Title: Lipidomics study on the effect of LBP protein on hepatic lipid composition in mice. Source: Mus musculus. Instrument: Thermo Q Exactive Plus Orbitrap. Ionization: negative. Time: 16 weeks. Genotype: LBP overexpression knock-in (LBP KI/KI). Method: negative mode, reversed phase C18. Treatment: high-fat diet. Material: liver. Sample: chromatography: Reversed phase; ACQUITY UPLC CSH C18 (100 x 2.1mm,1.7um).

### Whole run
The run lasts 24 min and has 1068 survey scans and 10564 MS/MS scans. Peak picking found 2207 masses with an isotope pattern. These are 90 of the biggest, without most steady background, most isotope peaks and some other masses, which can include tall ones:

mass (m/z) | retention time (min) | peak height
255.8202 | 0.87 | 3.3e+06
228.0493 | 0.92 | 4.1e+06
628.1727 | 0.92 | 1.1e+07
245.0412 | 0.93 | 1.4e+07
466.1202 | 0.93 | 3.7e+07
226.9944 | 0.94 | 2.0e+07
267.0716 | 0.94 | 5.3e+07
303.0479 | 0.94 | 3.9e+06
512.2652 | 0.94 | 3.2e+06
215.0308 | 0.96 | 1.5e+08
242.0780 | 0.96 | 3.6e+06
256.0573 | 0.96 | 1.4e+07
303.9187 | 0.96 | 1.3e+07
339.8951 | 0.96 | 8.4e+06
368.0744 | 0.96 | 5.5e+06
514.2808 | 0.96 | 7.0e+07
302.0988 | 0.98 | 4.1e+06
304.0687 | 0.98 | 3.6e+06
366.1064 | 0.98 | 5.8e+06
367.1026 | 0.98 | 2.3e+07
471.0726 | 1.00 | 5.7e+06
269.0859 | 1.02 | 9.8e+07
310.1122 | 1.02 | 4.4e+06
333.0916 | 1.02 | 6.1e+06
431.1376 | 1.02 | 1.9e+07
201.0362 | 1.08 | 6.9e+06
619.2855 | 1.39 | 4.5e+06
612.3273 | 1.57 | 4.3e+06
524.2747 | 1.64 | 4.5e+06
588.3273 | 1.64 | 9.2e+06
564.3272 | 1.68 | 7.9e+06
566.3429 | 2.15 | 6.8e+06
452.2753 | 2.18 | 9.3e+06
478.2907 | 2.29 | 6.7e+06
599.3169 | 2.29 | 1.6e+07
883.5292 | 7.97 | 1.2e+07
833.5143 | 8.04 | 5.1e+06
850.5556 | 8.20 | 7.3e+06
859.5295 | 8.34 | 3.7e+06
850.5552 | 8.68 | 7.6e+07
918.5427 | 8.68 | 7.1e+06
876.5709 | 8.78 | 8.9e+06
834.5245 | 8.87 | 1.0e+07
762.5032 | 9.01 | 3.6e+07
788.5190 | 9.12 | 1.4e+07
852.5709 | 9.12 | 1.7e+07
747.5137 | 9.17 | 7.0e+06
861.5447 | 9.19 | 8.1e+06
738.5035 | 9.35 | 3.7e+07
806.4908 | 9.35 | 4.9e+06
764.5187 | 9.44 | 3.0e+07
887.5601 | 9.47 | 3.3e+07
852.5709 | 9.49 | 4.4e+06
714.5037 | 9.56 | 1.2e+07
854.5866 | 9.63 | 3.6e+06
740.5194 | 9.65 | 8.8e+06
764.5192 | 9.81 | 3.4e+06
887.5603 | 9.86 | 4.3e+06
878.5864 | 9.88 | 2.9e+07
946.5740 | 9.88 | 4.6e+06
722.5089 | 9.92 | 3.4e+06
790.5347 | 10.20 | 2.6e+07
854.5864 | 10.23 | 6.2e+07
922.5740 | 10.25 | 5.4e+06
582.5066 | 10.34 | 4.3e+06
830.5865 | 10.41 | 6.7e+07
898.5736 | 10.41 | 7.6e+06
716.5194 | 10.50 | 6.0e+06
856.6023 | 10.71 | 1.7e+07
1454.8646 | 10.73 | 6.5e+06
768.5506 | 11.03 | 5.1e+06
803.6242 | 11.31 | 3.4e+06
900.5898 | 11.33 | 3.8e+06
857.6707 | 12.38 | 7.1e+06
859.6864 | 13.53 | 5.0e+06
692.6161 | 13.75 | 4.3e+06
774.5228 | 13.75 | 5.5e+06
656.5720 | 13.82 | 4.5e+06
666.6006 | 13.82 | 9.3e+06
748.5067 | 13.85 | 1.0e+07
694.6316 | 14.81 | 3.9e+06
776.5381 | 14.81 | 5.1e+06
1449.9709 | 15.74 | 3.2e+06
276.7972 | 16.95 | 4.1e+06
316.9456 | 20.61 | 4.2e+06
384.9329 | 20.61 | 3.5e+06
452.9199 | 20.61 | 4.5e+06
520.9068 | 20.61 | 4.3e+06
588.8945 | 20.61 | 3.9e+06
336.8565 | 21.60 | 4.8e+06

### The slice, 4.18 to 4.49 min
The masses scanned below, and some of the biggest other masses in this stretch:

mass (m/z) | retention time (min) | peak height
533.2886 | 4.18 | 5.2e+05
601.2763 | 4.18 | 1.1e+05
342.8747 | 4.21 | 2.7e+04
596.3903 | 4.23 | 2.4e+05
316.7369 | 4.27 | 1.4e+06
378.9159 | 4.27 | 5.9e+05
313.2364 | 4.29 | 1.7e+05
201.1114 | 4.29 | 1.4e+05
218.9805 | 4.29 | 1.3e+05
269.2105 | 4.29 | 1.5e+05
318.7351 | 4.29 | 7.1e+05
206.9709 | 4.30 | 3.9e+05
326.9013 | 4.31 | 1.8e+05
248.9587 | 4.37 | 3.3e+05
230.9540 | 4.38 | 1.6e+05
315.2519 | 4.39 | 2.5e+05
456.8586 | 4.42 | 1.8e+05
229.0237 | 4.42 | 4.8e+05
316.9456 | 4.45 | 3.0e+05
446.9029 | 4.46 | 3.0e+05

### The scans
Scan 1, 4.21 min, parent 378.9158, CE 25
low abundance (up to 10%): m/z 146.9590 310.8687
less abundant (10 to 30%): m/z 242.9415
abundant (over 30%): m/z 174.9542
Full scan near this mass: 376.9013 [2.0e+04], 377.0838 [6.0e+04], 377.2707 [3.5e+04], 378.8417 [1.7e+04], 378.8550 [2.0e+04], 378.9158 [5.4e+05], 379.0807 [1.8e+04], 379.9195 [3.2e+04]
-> Likely inorganic or metal-containing ion. Estimated probability 0.80.

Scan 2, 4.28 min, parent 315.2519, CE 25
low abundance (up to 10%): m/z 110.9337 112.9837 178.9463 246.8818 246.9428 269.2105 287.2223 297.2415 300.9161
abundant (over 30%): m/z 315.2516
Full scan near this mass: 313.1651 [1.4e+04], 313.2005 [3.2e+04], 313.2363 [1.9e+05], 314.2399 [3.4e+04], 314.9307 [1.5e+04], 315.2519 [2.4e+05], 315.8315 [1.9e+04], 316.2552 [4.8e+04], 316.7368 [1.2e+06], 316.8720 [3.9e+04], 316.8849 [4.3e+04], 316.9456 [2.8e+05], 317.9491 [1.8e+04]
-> Ion formula C18H35O4-; adduct and structure open. A better scan would help confirm this.

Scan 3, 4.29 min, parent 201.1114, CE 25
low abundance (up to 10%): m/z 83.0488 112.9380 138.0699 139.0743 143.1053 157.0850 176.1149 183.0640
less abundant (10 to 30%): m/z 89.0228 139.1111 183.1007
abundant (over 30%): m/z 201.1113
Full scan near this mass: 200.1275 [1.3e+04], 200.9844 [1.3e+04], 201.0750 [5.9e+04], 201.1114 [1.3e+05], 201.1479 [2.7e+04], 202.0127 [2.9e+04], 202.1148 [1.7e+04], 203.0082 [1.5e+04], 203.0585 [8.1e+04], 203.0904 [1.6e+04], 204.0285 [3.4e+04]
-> Ion formula probably C10H17O4-. Estimated probability 0.69.
Fragment ions: 83.0488 C5H7O-; 89.0228 C3H5O3-; 139.1111 C9H15O- loss of CH2O3; 157.0850 C8H13O3- loss of C2H4O; 183.1007 C10H15O3- loss of H2O; 201.1113 C10H17O4- precursor

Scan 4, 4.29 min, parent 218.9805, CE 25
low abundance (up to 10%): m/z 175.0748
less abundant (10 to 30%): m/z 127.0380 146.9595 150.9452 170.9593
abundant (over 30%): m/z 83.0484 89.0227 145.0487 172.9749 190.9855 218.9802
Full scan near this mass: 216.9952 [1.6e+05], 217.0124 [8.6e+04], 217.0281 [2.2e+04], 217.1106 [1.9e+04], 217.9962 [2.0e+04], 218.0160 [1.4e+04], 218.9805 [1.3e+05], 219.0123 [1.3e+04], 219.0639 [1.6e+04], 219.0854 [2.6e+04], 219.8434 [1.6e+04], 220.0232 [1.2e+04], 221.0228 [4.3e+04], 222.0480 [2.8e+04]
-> Likely inorganic or metal-containing ion. Estimated probability 0.80.

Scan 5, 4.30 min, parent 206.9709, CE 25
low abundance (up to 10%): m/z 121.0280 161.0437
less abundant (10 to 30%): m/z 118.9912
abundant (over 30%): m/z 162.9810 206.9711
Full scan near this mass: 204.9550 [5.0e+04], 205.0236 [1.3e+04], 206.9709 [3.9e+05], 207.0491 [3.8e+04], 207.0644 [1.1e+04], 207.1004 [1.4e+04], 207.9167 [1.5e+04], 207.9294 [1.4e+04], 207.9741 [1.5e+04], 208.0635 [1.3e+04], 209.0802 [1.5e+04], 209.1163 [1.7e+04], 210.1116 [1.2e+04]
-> Likely inorganic or metal-containing ion. A better scan would help confirm this. Estimated probability 0.78.

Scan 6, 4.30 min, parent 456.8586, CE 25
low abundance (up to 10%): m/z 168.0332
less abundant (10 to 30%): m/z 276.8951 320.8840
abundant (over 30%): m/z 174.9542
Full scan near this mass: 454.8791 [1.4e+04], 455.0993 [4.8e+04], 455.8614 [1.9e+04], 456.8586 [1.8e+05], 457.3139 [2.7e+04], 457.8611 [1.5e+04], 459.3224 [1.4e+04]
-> Likely inorganic or metal-containing ion. Estimated probability 0.80.

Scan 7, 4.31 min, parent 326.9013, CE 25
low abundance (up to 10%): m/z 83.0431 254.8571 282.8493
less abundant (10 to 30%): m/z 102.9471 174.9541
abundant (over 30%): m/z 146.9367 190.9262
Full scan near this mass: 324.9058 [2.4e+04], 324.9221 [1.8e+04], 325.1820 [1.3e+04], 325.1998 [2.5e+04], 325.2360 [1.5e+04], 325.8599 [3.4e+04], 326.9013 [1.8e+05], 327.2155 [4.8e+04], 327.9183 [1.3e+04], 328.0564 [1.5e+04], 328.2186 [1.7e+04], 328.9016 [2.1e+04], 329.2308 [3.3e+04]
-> Likely inorganic or metal-containing ion. Estimated probability 0.80.

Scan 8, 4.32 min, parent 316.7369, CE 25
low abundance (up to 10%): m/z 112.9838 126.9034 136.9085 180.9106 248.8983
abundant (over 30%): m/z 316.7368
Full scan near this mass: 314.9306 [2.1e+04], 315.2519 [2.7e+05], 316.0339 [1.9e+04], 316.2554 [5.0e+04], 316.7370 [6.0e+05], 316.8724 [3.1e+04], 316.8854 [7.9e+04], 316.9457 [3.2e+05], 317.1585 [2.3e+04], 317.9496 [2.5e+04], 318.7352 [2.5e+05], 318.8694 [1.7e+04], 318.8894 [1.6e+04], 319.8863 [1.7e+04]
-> Likely inorganic or metal-containing ion. Estimated probability 0.80.

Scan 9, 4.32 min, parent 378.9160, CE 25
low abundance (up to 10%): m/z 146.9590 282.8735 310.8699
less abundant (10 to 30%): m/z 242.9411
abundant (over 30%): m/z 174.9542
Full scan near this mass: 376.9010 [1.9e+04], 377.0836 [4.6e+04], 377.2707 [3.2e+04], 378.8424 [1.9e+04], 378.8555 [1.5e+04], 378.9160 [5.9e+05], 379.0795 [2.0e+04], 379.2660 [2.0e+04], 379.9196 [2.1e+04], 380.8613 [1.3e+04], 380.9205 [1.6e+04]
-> Likely inorganic or metal-containing ion. Estimated probability 0.80.

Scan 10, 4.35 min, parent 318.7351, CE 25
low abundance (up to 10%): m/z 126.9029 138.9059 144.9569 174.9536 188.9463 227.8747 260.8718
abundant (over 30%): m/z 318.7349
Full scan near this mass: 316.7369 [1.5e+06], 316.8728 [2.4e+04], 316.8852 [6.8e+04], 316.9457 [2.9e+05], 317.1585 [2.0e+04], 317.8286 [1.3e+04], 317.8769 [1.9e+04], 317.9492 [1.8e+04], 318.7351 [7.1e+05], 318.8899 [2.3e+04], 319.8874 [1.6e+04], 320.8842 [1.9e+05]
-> Likely inorganic or metal-containing ion. Estimated probability 0.80.

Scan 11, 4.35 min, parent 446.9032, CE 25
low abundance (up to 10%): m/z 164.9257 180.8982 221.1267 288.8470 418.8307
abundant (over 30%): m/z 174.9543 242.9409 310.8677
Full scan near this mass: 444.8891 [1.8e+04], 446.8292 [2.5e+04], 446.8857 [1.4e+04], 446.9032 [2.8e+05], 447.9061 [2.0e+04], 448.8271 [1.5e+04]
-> Likely inorganic or metal-containing ion. Estimated probability 0.80.

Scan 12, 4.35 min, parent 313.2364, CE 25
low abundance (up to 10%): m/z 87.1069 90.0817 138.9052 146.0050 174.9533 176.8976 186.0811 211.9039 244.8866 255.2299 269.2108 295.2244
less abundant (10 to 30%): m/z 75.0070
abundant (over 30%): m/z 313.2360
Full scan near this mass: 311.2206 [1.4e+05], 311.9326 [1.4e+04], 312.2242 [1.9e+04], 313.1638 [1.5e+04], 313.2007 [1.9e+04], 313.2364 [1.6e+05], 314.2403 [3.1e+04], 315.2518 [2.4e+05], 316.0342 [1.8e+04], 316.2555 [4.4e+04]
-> Ion formula probably C18H33O4-.

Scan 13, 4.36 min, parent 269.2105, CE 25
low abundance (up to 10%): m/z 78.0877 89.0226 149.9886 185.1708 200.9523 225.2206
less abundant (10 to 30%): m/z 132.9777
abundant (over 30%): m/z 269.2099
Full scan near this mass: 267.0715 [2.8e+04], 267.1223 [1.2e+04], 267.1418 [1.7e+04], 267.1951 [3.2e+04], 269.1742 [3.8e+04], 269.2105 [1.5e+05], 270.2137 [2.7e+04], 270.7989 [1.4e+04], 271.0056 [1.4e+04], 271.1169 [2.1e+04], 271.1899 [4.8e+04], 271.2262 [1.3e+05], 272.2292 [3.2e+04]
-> Ion formula probably C16H29O3-. A better scan would help confirm this.

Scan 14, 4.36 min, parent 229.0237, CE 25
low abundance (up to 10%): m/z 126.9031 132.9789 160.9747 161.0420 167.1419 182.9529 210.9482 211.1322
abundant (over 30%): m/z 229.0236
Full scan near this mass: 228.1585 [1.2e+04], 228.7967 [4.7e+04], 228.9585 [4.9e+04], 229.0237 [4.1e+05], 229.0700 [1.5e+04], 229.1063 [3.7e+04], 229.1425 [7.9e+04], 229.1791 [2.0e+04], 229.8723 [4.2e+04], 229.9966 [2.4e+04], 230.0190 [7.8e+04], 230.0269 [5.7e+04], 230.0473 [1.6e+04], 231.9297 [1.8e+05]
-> Likely inorganic or metal-containing ion. Estimated probability 0.80.

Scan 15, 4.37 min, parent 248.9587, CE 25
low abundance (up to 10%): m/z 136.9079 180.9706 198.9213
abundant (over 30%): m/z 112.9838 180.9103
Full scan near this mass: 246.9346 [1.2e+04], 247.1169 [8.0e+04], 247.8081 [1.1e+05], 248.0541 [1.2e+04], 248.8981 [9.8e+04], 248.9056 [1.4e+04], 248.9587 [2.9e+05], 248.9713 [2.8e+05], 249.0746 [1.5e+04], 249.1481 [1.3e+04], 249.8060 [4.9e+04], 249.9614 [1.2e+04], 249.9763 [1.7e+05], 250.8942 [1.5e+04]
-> Likely inorganic or metal-containing ion. A better scan would help confirm this. Estimated probability 0.78. The spectrum may be mixed.

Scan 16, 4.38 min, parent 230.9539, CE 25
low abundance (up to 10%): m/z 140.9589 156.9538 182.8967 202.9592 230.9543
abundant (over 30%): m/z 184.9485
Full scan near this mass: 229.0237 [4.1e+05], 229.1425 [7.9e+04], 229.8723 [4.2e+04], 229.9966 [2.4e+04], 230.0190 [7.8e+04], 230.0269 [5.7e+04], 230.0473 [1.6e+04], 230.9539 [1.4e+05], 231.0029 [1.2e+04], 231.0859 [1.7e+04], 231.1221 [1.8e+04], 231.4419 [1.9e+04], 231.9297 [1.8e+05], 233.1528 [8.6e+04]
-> Likely inorganic or metal-containing ion. Estimated probability 0.80.

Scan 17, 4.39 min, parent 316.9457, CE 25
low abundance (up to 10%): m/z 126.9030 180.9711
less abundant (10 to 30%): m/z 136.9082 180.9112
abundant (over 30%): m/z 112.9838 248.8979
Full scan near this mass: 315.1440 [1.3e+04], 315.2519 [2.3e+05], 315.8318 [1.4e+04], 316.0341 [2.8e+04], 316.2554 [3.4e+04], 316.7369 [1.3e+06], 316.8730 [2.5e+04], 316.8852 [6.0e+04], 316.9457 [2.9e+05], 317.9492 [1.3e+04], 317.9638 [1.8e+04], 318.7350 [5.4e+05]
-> Likely inorganic or metal-containing ion. Estimated probability 0.80. The spectrum may be mixed.

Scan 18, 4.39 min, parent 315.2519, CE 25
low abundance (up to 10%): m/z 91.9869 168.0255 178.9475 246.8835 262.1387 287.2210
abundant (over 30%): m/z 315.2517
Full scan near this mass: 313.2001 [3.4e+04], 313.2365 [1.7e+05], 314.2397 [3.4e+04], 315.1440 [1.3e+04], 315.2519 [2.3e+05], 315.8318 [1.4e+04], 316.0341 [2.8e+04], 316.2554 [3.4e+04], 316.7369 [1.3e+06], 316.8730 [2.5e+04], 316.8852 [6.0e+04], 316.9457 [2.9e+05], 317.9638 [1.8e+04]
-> Ion formula C18H35O4-; adduct and structure open. A better scan would help confirm this.

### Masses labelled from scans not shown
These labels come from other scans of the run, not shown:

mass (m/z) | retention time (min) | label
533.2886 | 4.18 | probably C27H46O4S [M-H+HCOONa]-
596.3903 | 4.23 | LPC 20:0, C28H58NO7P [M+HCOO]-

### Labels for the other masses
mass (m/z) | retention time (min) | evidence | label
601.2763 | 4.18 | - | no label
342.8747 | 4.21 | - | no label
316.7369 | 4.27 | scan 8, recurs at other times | probably an inorganic or metal-containing ion (perhaps background, or a peak's tail)
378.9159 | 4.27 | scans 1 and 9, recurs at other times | probably an inorganic or metal-containing ion (perhaps background, or a peak's tail)
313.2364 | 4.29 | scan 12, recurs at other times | tentatively C18H33O4- (perhaps background, or a peak's tail)
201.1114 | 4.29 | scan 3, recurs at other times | tentatively C10H17O4- (perhaps background, or a peak's tail)
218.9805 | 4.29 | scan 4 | probably an inorganic or metal-containing ion
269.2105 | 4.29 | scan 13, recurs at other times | tentatively C16H29O3- (perhaps background, or a peak's tail)
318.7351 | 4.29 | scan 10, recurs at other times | probably an inorganic or metal-containing ion (perhaps background, or a peak's tail)
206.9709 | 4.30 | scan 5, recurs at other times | probably an inorganic or metal-containing ion (perhaps background, or a peak's tail)
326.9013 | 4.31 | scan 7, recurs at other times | probably an inorganic or metal-containing ion (perhaps background, or a peak's tail)
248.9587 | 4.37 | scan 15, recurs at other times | probably an inorganic or metal-containing ion (perhaps background, or a peak's tail)
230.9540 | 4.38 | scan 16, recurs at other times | probably an inorganic or metal-containing ion (perhaps background, or a peak's tail)
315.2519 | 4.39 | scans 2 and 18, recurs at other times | probably C18H35O4- (perhaps background, or a peak's tail)
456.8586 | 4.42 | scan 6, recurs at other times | probably an inorganic or metal-containing ion (perhaps background, or a peak's tail)
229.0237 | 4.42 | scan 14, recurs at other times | probably an inorganic or metal-containing ion (perhaps background, or a peak's tail)
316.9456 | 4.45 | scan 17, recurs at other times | probably an inorganic or metal-containing ion (perhaps background, or a peak's tail)
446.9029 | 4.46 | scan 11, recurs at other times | probably an inorganic or metal-containing ion (perhaps background, or a peak's tail)